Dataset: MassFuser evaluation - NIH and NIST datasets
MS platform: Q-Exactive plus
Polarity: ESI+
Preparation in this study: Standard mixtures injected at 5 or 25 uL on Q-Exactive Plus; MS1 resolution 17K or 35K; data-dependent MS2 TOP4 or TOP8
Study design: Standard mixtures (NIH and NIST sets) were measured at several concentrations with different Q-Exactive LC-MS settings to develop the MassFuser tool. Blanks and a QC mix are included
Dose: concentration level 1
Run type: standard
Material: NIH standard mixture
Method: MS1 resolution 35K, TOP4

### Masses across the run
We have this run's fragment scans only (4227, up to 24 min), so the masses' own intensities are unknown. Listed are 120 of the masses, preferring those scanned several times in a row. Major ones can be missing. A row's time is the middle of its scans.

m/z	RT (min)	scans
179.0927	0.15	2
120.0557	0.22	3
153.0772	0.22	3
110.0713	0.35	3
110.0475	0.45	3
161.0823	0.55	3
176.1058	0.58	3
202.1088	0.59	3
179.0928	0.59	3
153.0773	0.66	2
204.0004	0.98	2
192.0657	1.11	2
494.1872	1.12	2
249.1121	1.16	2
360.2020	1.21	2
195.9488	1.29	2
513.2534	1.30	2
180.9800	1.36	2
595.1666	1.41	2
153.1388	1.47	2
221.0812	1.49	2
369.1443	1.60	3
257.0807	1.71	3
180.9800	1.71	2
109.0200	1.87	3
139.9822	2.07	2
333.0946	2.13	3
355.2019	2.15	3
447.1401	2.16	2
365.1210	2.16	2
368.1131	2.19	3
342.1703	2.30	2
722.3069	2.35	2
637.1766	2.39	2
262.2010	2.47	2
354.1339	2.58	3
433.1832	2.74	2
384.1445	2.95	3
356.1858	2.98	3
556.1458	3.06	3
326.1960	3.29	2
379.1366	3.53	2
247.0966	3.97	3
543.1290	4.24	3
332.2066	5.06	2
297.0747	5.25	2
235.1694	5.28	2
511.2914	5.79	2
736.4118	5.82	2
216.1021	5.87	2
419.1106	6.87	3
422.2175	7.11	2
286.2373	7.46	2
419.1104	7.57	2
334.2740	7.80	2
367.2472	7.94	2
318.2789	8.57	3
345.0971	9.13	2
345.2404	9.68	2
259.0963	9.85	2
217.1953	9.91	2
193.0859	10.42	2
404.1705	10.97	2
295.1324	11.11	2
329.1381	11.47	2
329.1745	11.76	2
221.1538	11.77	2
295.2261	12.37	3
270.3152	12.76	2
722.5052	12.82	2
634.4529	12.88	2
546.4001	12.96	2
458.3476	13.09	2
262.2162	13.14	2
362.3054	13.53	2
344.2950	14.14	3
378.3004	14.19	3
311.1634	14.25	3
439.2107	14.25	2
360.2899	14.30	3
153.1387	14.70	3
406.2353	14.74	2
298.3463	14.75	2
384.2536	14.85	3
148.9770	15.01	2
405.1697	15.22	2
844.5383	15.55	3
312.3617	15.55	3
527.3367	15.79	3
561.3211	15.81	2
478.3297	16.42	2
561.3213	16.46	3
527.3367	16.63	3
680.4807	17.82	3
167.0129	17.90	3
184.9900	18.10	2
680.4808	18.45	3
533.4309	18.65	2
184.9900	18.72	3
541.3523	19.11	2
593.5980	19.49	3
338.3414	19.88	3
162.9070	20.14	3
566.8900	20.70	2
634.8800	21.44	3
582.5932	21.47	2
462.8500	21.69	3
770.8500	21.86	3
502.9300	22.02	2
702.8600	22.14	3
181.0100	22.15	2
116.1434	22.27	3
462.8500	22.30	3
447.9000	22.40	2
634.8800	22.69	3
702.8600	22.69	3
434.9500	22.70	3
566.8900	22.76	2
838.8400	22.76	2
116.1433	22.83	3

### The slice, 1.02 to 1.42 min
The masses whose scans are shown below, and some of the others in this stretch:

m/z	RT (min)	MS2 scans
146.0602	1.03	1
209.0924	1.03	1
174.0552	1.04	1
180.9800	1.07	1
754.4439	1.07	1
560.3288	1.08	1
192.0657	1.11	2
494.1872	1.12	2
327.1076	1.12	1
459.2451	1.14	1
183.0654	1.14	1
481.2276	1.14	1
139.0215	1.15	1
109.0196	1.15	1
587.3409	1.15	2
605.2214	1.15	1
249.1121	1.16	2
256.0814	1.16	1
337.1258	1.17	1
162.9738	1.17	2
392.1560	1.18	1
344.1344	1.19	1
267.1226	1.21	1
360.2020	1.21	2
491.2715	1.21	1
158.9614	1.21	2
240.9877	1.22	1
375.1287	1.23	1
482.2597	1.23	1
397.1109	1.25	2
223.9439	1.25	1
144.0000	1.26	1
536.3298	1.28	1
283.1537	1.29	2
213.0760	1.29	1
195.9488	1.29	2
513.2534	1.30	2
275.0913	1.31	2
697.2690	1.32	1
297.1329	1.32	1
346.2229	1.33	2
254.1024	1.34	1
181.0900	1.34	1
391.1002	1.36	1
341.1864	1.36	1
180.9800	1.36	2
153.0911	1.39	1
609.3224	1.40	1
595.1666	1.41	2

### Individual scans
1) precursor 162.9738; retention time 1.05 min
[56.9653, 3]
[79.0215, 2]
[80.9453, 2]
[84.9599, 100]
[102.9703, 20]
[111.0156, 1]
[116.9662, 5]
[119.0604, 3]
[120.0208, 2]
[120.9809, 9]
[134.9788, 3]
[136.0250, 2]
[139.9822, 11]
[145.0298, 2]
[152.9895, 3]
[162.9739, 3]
Probably not a sample metabolite as such: calcium adduct ion, CaC3H7O3S+.

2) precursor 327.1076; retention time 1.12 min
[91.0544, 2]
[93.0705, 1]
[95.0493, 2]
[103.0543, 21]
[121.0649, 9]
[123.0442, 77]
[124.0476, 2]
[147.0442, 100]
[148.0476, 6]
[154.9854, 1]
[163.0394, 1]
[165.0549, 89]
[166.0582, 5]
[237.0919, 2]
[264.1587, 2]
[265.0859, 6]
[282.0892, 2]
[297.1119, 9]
[M+H]+ of C15H18O8; a weak lead is O=C(O)C=Cc1ccccc1OC1OC(CO)C(O)C(O)C1O or something close to it. Likely class: Organooxygen compounds.
Annotated peaks: 165.0549 C9H9O3+ | 147.0442 C9H7O2+ | 123.0442 C7H7O2+ | 121.0649 C8H9O+ | 103.0543 C8H7+

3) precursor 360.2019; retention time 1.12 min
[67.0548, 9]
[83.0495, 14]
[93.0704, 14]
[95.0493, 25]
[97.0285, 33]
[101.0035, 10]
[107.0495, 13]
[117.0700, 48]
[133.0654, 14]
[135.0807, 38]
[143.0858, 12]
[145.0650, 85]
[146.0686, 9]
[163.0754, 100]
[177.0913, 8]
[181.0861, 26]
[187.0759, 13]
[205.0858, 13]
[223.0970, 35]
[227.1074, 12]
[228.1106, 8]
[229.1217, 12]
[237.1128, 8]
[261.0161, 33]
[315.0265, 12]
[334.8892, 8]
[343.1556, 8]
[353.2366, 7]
C17H30NO7+; most likely C17H26O7 as [M+NH4]+. No structure assigned.
Annotated peaks: 229.1217 C15H17O2+ | 227.1074 C15H15O2+ | 187.0759 C12H11O2+ | 181.0861 C10H13O3+ | 177.0913 C11H13O2+ | 163.0754 C10H11O2+ | 145.0650 C10H9O+ | 143.0858 C11H11+ | 135.0807 C9H11O+ | 133.0654 C9H9O+ | 117.0700 C9H9+ | 107.0495 C7H7O+ | 97.0285 C5H5O2+ | 95.0493 C6H7O+ | 93.0704 C7H9+ | 83.0495 C5H7O+ | 67.0548 C5H7+

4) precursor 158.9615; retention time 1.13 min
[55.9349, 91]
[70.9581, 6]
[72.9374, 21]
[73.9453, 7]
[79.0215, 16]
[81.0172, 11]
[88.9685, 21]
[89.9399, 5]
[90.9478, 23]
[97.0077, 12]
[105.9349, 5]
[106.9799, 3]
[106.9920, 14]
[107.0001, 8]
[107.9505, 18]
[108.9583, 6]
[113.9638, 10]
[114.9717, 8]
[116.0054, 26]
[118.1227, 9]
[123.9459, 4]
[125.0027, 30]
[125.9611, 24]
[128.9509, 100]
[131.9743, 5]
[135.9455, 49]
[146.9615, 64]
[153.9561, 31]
Likely salt cluster ion.

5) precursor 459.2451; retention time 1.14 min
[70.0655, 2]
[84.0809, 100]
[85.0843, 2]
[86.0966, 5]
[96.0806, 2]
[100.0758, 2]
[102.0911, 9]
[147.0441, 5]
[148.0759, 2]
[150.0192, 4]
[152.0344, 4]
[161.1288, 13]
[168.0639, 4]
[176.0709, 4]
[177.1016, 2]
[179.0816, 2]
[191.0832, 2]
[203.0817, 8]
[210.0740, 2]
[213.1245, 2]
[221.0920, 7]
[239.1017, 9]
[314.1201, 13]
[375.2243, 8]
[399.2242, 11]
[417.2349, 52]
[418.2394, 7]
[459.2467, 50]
Ion formula C20H35N4O8+; adduct and structure open.
Annotated peaks: 459.2467 precursor | 417.2349 C18H33N4O7+ | 399.2242 C18H31N4O6+ | 375.2243 C16H31N4O6+ | 239.1017 C11H15N2O4+ | 221.0920 C11H13N2O3+ | 203.0817 C11H11N2O2+ | 161.1288 C7H17N2O2+ | 152.0344 C7H6NO3+ | 147.0441 C9H7O2+ | 102.0911 C5H12NO+ | 86.0966 C5H12N+ | 84.0809 C5H10N+

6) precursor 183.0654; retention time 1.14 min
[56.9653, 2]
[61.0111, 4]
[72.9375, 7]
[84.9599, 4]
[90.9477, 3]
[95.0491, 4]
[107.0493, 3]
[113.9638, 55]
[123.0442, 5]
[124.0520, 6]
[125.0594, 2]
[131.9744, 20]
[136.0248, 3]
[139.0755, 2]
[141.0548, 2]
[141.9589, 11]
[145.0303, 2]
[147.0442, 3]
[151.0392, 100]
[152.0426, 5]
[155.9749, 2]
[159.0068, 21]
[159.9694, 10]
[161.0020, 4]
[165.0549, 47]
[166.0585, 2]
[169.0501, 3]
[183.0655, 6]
C9H11O4+; most likely C9H10O4 as [M+H]+. No structure assigned.
Annotated peaks: 183.0655 precursor | 165.0549 C9H9O3+ | 151.0392 C8H7O3+ | 123.0442 C7H7O2+ | 95.0491 C6H7O+

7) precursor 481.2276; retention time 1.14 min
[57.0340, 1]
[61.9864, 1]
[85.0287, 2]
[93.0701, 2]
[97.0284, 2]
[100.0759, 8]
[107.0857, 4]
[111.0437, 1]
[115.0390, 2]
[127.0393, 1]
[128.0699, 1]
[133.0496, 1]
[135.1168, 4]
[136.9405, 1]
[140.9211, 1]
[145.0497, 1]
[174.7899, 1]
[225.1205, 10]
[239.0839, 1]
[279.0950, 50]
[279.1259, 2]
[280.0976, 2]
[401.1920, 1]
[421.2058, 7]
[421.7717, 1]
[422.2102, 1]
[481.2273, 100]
C20H34N4NaO8+; most likely C20H34N4O8 as [M+Na]+. No structure assigned. Another ion of the same compound would help confirm this.
Annotated peaks: 481.2273 precursor | 421.2058 C18H30N4NaO6+ | 279.0950 C11H16N2NaO5+ | 225.1205 C9H18N2NaO3+ | 135.1168 C10H15+ | 115.0390 C5H7O3+ | 107.0857 C8H11+ | 100.0759 C5H10NO+ | 97.0284 C5H5O2+ | 85.0287 C4H5O2+

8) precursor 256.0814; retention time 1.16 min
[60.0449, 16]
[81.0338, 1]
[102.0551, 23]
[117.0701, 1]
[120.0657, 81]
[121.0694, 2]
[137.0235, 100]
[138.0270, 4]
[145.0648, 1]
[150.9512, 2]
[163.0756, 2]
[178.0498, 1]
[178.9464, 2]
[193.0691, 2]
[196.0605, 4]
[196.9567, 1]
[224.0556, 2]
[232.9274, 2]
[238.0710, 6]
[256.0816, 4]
[M+H]+, C11H13NO6, OC(=NC(CO)C(=O)OC)c1cccc(O)c1O, methyl 2-[(2,3-dihydroxybenzoyl)amino]-3-hydroxypropanoate [level 2].
Annotated peaks: 256.0816 precursor | 238.0710 C11H12NO5+ | 137.0235 C7H5O3+ | 120.0657 C4H10NO3+ | 102.0551 C4H8NO2+ | 60.0449 C2H6NO+

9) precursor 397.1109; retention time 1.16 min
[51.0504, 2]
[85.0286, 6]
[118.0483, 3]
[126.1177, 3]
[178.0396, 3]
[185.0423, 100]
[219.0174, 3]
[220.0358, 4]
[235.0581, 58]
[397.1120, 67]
Likely 1-O-(3,4,5-Trimethoxybenzoyl)-b-D-glucopyranoside, COc1cc(C(=O)OC2OC(CO)C(O)C(O)C2O)cc(OC)c1OC or a close isomer (C16H22O10, [M+Na]+).
Possible structures for C16H22O10 [M+Na]+ (probability): 1-O-(3,4,5-Trimethoxybenzoyl)-b-D-glucopyranoside, COc1cc(C(=O)OC2OC(CO)C(O)C(O)C2O)cc(OC)c1OC, p=13% | other, p=87%
Annotated peaks: 397.1120 precursor | 235.0581 C10H12NaO5+ | 185.0423 C6H10NaO5+ | 85.0286 C4H5O2+

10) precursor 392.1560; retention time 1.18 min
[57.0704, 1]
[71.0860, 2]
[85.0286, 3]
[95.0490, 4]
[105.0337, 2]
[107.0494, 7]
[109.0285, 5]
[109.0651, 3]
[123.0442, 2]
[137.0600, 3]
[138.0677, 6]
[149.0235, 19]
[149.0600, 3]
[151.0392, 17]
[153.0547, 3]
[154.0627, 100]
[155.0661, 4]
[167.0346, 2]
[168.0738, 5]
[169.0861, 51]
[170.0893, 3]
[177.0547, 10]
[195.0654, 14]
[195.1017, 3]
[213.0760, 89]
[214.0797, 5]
Elutes with scan 9, and together they fit one molecule, C16H22O10, as [M+Na]+ there and [M+NH4]+ here. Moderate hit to 1-O-(3,4,5-Trimethoxybenzoyl)-b-D-glucopyranoside, COc1cc(C(=O)OC2OC(CO)C(O)C(O)C2O)cc(OC)c1OC; C16H22O10 as [M+NH4]+. The formula is firmer than the structure.
Annotated peaks: 213.0760 C10H13O5+ | 195.0654 C10H11O4+ | 169.0861 C9H13O3+ | 154.0627 C8H10O3+• | 153.0547 C8H9O3+ | 137.0600 C8H9O2+ | 123.0442 C7H7O2+ | 109.0651 C7H9O+ | 85.0286 C4H5O2+

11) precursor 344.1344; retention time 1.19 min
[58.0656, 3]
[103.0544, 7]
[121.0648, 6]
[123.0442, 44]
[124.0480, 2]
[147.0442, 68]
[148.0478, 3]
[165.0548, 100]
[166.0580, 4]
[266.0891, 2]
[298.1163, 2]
Appears at about the same time as scan 2, and the two masses fit one molecule, C15H18O8, as [M+H]+ there and [M+NH4]+ here. The ion is then C15H22NO8+.
Annotated peaks: 165.0548 C9H9O3+ | 147.0442 C9H7O2+ | 123.0442 C7H7O2+ | 121.0648 C8H9O+ | 103.0544 C8H7+

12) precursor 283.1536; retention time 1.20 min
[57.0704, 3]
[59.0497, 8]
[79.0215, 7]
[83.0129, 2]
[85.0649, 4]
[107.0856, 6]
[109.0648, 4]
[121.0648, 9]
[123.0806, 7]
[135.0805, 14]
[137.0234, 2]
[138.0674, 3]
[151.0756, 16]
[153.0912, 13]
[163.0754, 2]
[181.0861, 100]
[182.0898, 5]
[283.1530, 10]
Ion formula C15H23O5+; adduct and structure open.
Annotated peaks: 283.1530 precursor | 181.0861 C10H13O3+ | 153.0912 C9H13O2+ | 151.0756 C9H11O2+ | 135.0805 C9H11O+ | 123.0806 C8H11O+ | 121.0648 C8H9O+ | 109.0648 C7H9O+ | 107.0856 C8H11+ | 85.0649 C5H9O+ | 59.0497 C3H7O+

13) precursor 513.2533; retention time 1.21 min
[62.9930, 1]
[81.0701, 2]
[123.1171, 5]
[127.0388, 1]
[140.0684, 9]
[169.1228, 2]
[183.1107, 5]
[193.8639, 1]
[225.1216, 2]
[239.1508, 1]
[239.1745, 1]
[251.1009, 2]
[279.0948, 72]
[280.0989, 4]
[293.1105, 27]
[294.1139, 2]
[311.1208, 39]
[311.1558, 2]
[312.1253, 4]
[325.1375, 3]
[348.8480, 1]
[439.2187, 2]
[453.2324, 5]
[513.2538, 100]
C21H38N4NaO9+; most likely C21H38N4O9 as [M+Na]+. No structure assigned. Likely class: Fatty Acyls.
Possible structures for C21H38N4O9 [M+Na]+ (probability): COC(=O)C(O)(CC(=O)NCCCCCN(O)C(C)=O)CC(=O)NCCCCCN(O)C(C)=O (in silico), p=18% | other, p=82%
Annotated peaks: 513.2538 precursor | 453.2324 C19H34N4NaO7+ | 183.1107 C7H16N2NaO2+ | 140.0684 C5H11NNaO2+ | 123.1171 C9H15+

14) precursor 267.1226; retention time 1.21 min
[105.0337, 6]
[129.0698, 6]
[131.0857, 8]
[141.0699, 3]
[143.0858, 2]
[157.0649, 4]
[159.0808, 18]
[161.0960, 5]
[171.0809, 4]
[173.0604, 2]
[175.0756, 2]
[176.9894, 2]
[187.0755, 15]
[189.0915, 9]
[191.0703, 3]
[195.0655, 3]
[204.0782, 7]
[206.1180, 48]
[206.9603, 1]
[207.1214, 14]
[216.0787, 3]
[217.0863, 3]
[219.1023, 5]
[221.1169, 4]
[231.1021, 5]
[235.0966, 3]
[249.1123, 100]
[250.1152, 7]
C14H19O5+; most likely C14H18O5 as [M+H]+. No structure assigned.
Annotated peaks: 249.1123 C14H17O4+ | 231.1021 C14H15O3+ | 219.1023 C13H15O3+ | 189.0915 C12H13O2+ | 187.0755 C12H11O2+ | 161.0960 C11H13O+ | 159.0808 C11H11O+ | 131.0857 C10H11+ | 129.0698 C10H9+ | 105.0337 C7H5O+

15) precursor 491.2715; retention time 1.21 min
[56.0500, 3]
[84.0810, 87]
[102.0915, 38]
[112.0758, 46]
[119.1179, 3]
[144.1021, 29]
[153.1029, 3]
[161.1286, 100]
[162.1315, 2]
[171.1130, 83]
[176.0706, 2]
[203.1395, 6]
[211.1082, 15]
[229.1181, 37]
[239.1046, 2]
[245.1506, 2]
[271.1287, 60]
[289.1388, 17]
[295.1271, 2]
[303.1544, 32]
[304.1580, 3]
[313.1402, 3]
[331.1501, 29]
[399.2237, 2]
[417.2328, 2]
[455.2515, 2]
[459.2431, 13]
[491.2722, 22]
Appears at about the same time as scan 13, and the two masses fit one molecule, C21H38N4O9, as [M+Na]+ there and [M+H]+ here. That would make the ion C21H39N4O9+.
Annotated peaks: 491.2722 precursor | 417.2328 C18H33N4O7+ | 399.2237 C18H31N4O6+ | 331.1501 C14H23N2O7+ | 313.1402 C14H21N2O6+ | 303.1544 C13H23N2O6+ | 289.1388 C12H21N2O6+ | 271.1287 C12H19N2O5+ | 245.1506 C11H21N2O4+ | 229.1181 C10H17N2O4+ | 211.1082 C10H15N2O3+ | 203.1395 C9H19N2O3+ | 176.0706 C10H10NO2+ | 171.1130 C8H15N2O2+ | 161.1286 C7H17N2O2+ | 153.1029 C8H13N2O+ | 144.1021 C7H14NO2+ | 119.1179 C5H15N2O+ | 112.0758 C6H10NO+ | 102.0915 C5H12NO+ | 84.0810 C5H10N+ | 56.0500 C3H6N+

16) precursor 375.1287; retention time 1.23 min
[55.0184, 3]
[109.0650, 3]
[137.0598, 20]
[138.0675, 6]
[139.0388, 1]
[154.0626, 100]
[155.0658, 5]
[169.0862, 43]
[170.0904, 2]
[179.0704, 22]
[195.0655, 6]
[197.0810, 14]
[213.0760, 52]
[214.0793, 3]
Elutes with scan 9, and together they fit one molecule, C16H22O10, as [M+Na]+ there and [M+H]+ here. Tentative: 1-O-(3,4,5-Trimethoxybenzoyl)-b-D-glucopyranoside (C16H22O10, [M+H]+), COc1cc(C(=O)OC2OC(CO)C(O)C(O)C2O)cc(OC)c1OC, or a close isomer.
Annotated peaks: 213.0760 C10H13O5+ | 195.0655 C10H11O4+ | 169.0862 C9H13O3+ | 154.0626 C8H10O3+• | 139.0388 C7H7O3+ | 137.0598 C8H9O2+

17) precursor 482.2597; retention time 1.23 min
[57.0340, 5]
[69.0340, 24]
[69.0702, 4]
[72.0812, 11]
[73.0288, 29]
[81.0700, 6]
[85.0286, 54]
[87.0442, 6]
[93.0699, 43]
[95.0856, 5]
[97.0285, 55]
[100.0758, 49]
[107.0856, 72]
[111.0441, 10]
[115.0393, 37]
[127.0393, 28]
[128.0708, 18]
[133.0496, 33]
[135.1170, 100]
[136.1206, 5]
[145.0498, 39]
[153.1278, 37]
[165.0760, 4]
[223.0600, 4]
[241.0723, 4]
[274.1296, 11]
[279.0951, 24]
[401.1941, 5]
Ion formula C21H40NO11+; adduct and structure open.
Annotated peaks: 274.1296 C12H20NO6+ | 223.0600 C11H11O5+ | 165.0760 C6H13O5+ | 153.1278 C10H17O+ | 145.0498 C6H9O4+ | 135.1170 C10H15+ | 133.0496 C5H9O4+ | 127.0393 C6H7O3+ | 115.0393 C5H7O3+ | 111.0441 C6H7O2+ | 107.0856 C8H11+ | 97.0285 C5H5O2+ | 95.0856 C7H11+ | 93.0699 C7H9+ | 87.0442 C4H7O2+ | 85.0286 C4H5O2+ | 81.0700 C6H9+ | 73.0288 C3H5O2+ | 69.0702 C5H9+ | 69.0340 C4H5O+ | 57.0340 C3H5O+

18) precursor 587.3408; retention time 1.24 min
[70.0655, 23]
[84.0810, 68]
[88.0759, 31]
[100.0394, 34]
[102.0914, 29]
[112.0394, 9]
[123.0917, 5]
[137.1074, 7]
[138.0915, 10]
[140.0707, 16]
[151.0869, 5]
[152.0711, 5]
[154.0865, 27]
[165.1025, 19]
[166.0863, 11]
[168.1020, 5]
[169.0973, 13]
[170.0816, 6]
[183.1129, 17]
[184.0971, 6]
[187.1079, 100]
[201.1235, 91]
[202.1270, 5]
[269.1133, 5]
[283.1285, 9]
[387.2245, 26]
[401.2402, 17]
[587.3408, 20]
[M+H]+ of desmethylenylnocardamine (C26H46N6O9); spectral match. O=C1CCC(=O)N(O)CCCCCNC(=O)CCC(=O)N(O)CCCCNC(=O)CCC(=O)N(O)CCCCCN1.
Annotated peaks: 587.3408 precursor | 401.2402 C18H33N4O6+ | 387.2245 C17H31N4O6+ | 283.1285 C13H19N2O5+ | 269.1133 C12H17N2O5+ | 201.1235 C9H17N2O3+ | 187.1079 C8H15N2O3+ | 184.0971 C9H14NO3+ | 183.1129 C9H15N2O2+ | 170.0816 C8H12NO3+ | 169.0973 C8H13N2O2+ | 168.1020 C9H14NO2+ | 166.0863 C9H12NO2+ | 165.1025 C9H13N2O+ | 154.0865 C8H12NO2+ | 152.0711 C8H10NO2+ | 151.0869 C8H11N2O+ | 140.0707 C7H10NO2+ | 138.0915 C8H12NO+ | 137.1074 C8H13N2+ | 123.0917 C7H11N2+ | 112.0394 C5H6NO2+ | 102.0914 C5H12NO+ | 100.0394 C4H6NO2+ | 88.0759 C4H10NO+ | 84.0810 C5H10N+ | 70.0655 C4H8N+

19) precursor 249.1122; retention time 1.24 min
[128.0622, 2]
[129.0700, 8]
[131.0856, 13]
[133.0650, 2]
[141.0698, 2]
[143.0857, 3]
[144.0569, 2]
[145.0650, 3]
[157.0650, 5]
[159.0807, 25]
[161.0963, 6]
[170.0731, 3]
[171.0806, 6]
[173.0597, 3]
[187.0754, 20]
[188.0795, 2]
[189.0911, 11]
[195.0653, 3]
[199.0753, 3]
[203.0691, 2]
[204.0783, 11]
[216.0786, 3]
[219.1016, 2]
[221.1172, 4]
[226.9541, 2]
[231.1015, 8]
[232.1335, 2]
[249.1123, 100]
Elutes with scan 14, and together they fit one molecule, C14H18O5, as [M+H]+ there and [M+H-H2O]+ here. So this ion is probably C14H17O4+.
Annotated peaks: 249.1123 precursor | 231.1015 C14H15O3+ | 221.1172 C13H17O3+ | 219.1016 C13H15O3+ | 216.0786 C13H12O3+• | 204.0783 C12H12O3+• | 199.0753 C13H11O2+ | 195.0653 C10H11O4+ | 189.0911 C12H13O2+ | 187.0754 C12H11O2+ | 173.0597 C11H9O2+ | 171.0806 C12H11O+ | 170.0731 C12H10O+• | 161.0963 C11H13O+ | 159.0807 C11H11O+ | 157.0650 C11H9O+ | 145.0650 C10H9O+ | 143.0857 C11H11+ | 141.0698 C11H9+ | 133.0650 C9H9O+ | 131.0856 C10H11+ | 129.0700 C10H9+

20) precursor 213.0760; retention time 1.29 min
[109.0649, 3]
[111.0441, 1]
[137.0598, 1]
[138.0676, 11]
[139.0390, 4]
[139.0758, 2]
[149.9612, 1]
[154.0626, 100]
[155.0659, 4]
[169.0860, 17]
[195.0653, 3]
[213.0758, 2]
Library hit: 3,4,5-Trimethoxybenzoic acid; C10H12O5; [M+H]+; COc1cc(C(=O)O)cc(OC)c1OC.
Annotated peaks: 213.0758 precursor | 195.0653 C10H11O4+ | 169.0860 C9H13O3+ | 154.0626 C8H10O3+• | 139.0758 C8H11O2+ | 139.0390 C7H7O3+ | 138.0676 C8H10O2+• | 137.0598 C8H9O2+ | 109.0649 C7H9O+

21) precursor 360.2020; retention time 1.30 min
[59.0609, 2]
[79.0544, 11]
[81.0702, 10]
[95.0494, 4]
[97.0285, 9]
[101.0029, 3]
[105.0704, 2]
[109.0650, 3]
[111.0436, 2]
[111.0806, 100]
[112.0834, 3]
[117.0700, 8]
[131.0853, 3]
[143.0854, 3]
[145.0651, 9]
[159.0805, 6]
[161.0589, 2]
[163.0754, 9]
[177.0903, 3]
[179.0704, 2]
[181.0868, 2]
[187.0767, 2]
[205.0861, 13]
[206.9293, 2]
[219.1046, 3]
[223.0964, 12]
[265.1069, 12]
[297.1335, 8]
C17H30NO7+; most likely C17H26O7 as [M+NH4]+. No structure assigned.
Annotated peaks: 297.1335 C15H21O6+ | 265.1069 C14H17O5+ | 163.0754 C10H11O2+ | 159.0805 C11H11O+ | 145.0651 C10H9O+ | 117.0700 C9H9+ | 111.0806 C7H11O+ | 97.0285 C5H5O2+ | 81.0702 C6H9+ | 79.0544 C6H7+

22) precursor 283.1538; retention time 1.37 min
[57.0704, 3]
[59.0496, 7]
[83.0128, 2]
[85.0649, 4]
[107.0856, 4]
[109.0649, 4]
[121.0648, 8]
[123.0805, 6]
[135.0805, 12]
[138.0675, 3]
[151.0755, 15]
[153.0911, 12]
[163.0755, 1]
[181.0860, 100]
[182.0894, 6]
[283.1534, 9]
Ion formula C15H23O5+; adduct and structure open.
Annotated peaks: 283.1534 precursor | 181.0860 C10H13O3+ | 153.0911 C9H13O2+ | 151.0755 C9H11O2+ | 135.0805 C9H11O+ | 123.0805 C8H11O+ | 121.0648 C8H9O+ | 107.0856 C8H11+ | 59.0496 C3H7O+

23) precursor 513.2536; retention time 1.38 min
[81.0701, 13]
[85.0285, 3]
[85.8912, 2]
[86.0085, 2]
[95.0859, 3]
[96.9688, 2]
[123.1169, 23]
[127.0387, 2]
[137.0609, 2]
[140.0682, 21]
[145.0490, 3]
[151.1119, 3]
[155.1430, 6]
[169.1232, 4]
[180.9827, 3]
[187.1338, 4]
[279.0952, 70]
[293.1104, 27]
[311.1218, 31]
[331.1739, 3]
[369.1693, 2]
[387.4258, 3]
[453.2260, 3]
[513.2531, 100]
C21H38N4NaO9+; most likely C21H38N4O9 as [M+Na]+. No structure assigned. Likely class: Fatty Acyls.
Possible structures for C21H38N4O9 [M+Na]+ (probability): COC(=O)C(O)(CC(=O)NCCCCCN(O)C(C)=O)CC(=O)NCCCCCN(O)C(C)=O (in silico), p=18% | other, p=82%
Annotated peaks: 513.2531 precursor | 311.1218 C12H20N2NaO6+ | 279.0952 C11H16N2NaO5+ | 187.1338 C10H19O3+ | 169.1232 C10H17O2+ | 155.1430 C10H19O+ | 151.1119 C10H15O+ | 140.0682 C5H11NNaO2+ | 123.1169 C9H15+ | 95.0859 C7H11+ | 85.0285 C4H5O2+ | 81.0701 C6H9+

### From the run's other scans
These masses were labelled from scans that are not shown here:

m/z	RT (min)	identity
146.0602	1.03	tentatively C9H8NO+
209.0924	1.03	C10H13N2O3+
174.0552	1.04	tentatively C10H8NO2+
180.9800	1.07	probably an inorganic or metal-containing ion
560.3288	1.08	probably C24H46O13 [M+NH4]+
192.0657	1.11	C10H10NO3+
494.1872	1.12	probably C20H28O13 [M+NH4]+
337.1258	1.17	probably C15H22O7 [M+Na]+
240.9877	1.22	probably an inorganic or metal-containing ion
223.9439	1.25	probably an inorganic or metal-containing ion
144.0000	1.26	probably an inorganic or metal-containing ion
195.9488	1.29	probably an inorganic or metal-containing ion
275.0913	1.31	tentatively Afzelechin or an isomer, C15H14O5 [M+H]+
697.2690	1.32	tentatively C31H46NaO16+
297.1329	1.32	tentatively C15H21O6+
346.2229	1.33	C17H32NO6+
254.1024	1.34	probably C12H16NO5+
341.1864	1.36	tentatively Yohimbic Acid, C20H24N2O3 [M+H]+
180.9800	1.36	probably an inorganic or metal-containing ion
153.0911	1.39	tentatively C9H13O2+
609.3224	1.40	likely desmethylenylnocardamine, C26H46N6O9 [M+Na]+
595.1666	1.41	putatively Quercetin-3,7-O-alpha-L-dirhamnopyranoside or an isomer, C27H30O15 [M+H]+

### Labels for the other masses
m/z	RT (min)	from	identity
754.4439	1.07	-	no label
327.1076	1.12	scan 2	tentatively O=C(O)C=Cc1ccccc1OC1OC(CO)C(O)C(O)C1O or an isomer, C15H18O8 [M+H]+
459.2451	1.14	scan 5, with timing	probably [M+H]+ of the molecule that gives 481.2276 (C20H34N4O8)
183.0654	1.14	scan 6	probably C9H10O4 [M+H]+
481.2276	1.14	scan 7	probably C20H34N4O8 [M+Na]+
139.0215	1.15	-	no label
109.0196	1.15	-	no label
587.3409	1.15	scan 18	putatively desmethylenylnocardamine, C26H46N6O9 [M+H]+
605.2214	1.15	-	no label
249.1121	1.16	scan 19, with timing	probably [M+H-H2O]+ of the molecule that gives 267.1226 (C14H18O5)
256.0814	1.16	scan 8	putatively methyl 2-[(2,3-dihydroxybenzoyl)amino]-3-hydroxypropanoate, C11H13NO6 [M+H]+
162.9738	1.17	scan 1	probably a calcium adduct ion
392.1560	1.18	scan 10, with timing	probably [M+NH4]+ of the molecule that gives 397.1109 (C16H22O10)
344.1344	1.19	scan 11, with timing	probably [M+NH4]+ of the molecule that gives 327.1076 (tentatively O=C(O)C=Cc1ccccc1OC1OC(CO)C(O)C(O)C1O or an isomer)
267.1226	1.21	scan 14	probably C14H18O5 [M+H]+
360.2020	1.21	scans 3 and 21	probably C17H26O7 [M+NH4]+
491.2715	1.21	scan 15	probably C21H38N4O9 [M+H]+
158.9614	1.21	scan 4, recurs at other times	probably a salt cluster ion (perhaps background, or a peak's tail)
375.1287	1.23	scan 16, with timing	probably [M+H]+ of the molecule that gives 397.1109 (C16H22O10)
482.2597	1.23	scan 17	C21H40NO11+
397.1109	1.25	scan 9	likely 1-O-(3,4,5-Trimethoxybenzoyl)-b-D-glucopyranoside or an isomer, C16H22O10 [M+Na]+
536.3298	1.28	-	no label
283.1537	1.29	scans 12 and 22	C15H23O5+
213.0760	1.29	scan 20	putatively 3,4,5-Trimethoxybenzoic acid, C10H12O5 [M+H]+
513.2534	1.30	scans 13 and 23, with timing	probably [M+Na]+ of the molecule that gives 491.2715 (C21H38N4O9)
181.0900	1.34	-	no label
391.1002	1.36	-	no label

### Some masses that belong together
- At 1.12 min, 2 masses probably come from one molecule, tentatively O=C(O)C=Cc1ccccc1OC1OC(CO)C(O)C(O)C1O or an isomer (C15H18O8): 327.1076 [M+H]+ and 344.1344 [M+NH4]+.
- At 1.14 min, 2 masses probably come from one molecule, C20H34N4O8: 481.2276 [M+Na]+ and 459.2451 [M+H]+.
- At 1.21 min, 2 masses probably come from one molecule, C14H18O5: 267.1226 [M+H]+ and 249.1121 [M+H-H2O]+.
- At 1.21 min, 2 masses probably come from one molecule, C21H38N4O9: 491.2715 [M+H]+ and 513.2534 [M+Na]+.
- At 1.25 min, 3 masses probably come from one molecule, likely 1-O-(3,4,5-Trimethoxybenzoyl)-b-D-glucopyranoside or an isomer (C16H22O10): 397.1109 [M+Na]+, 375.1287 [M+H]+ and 392.1560 [M+NH4]+.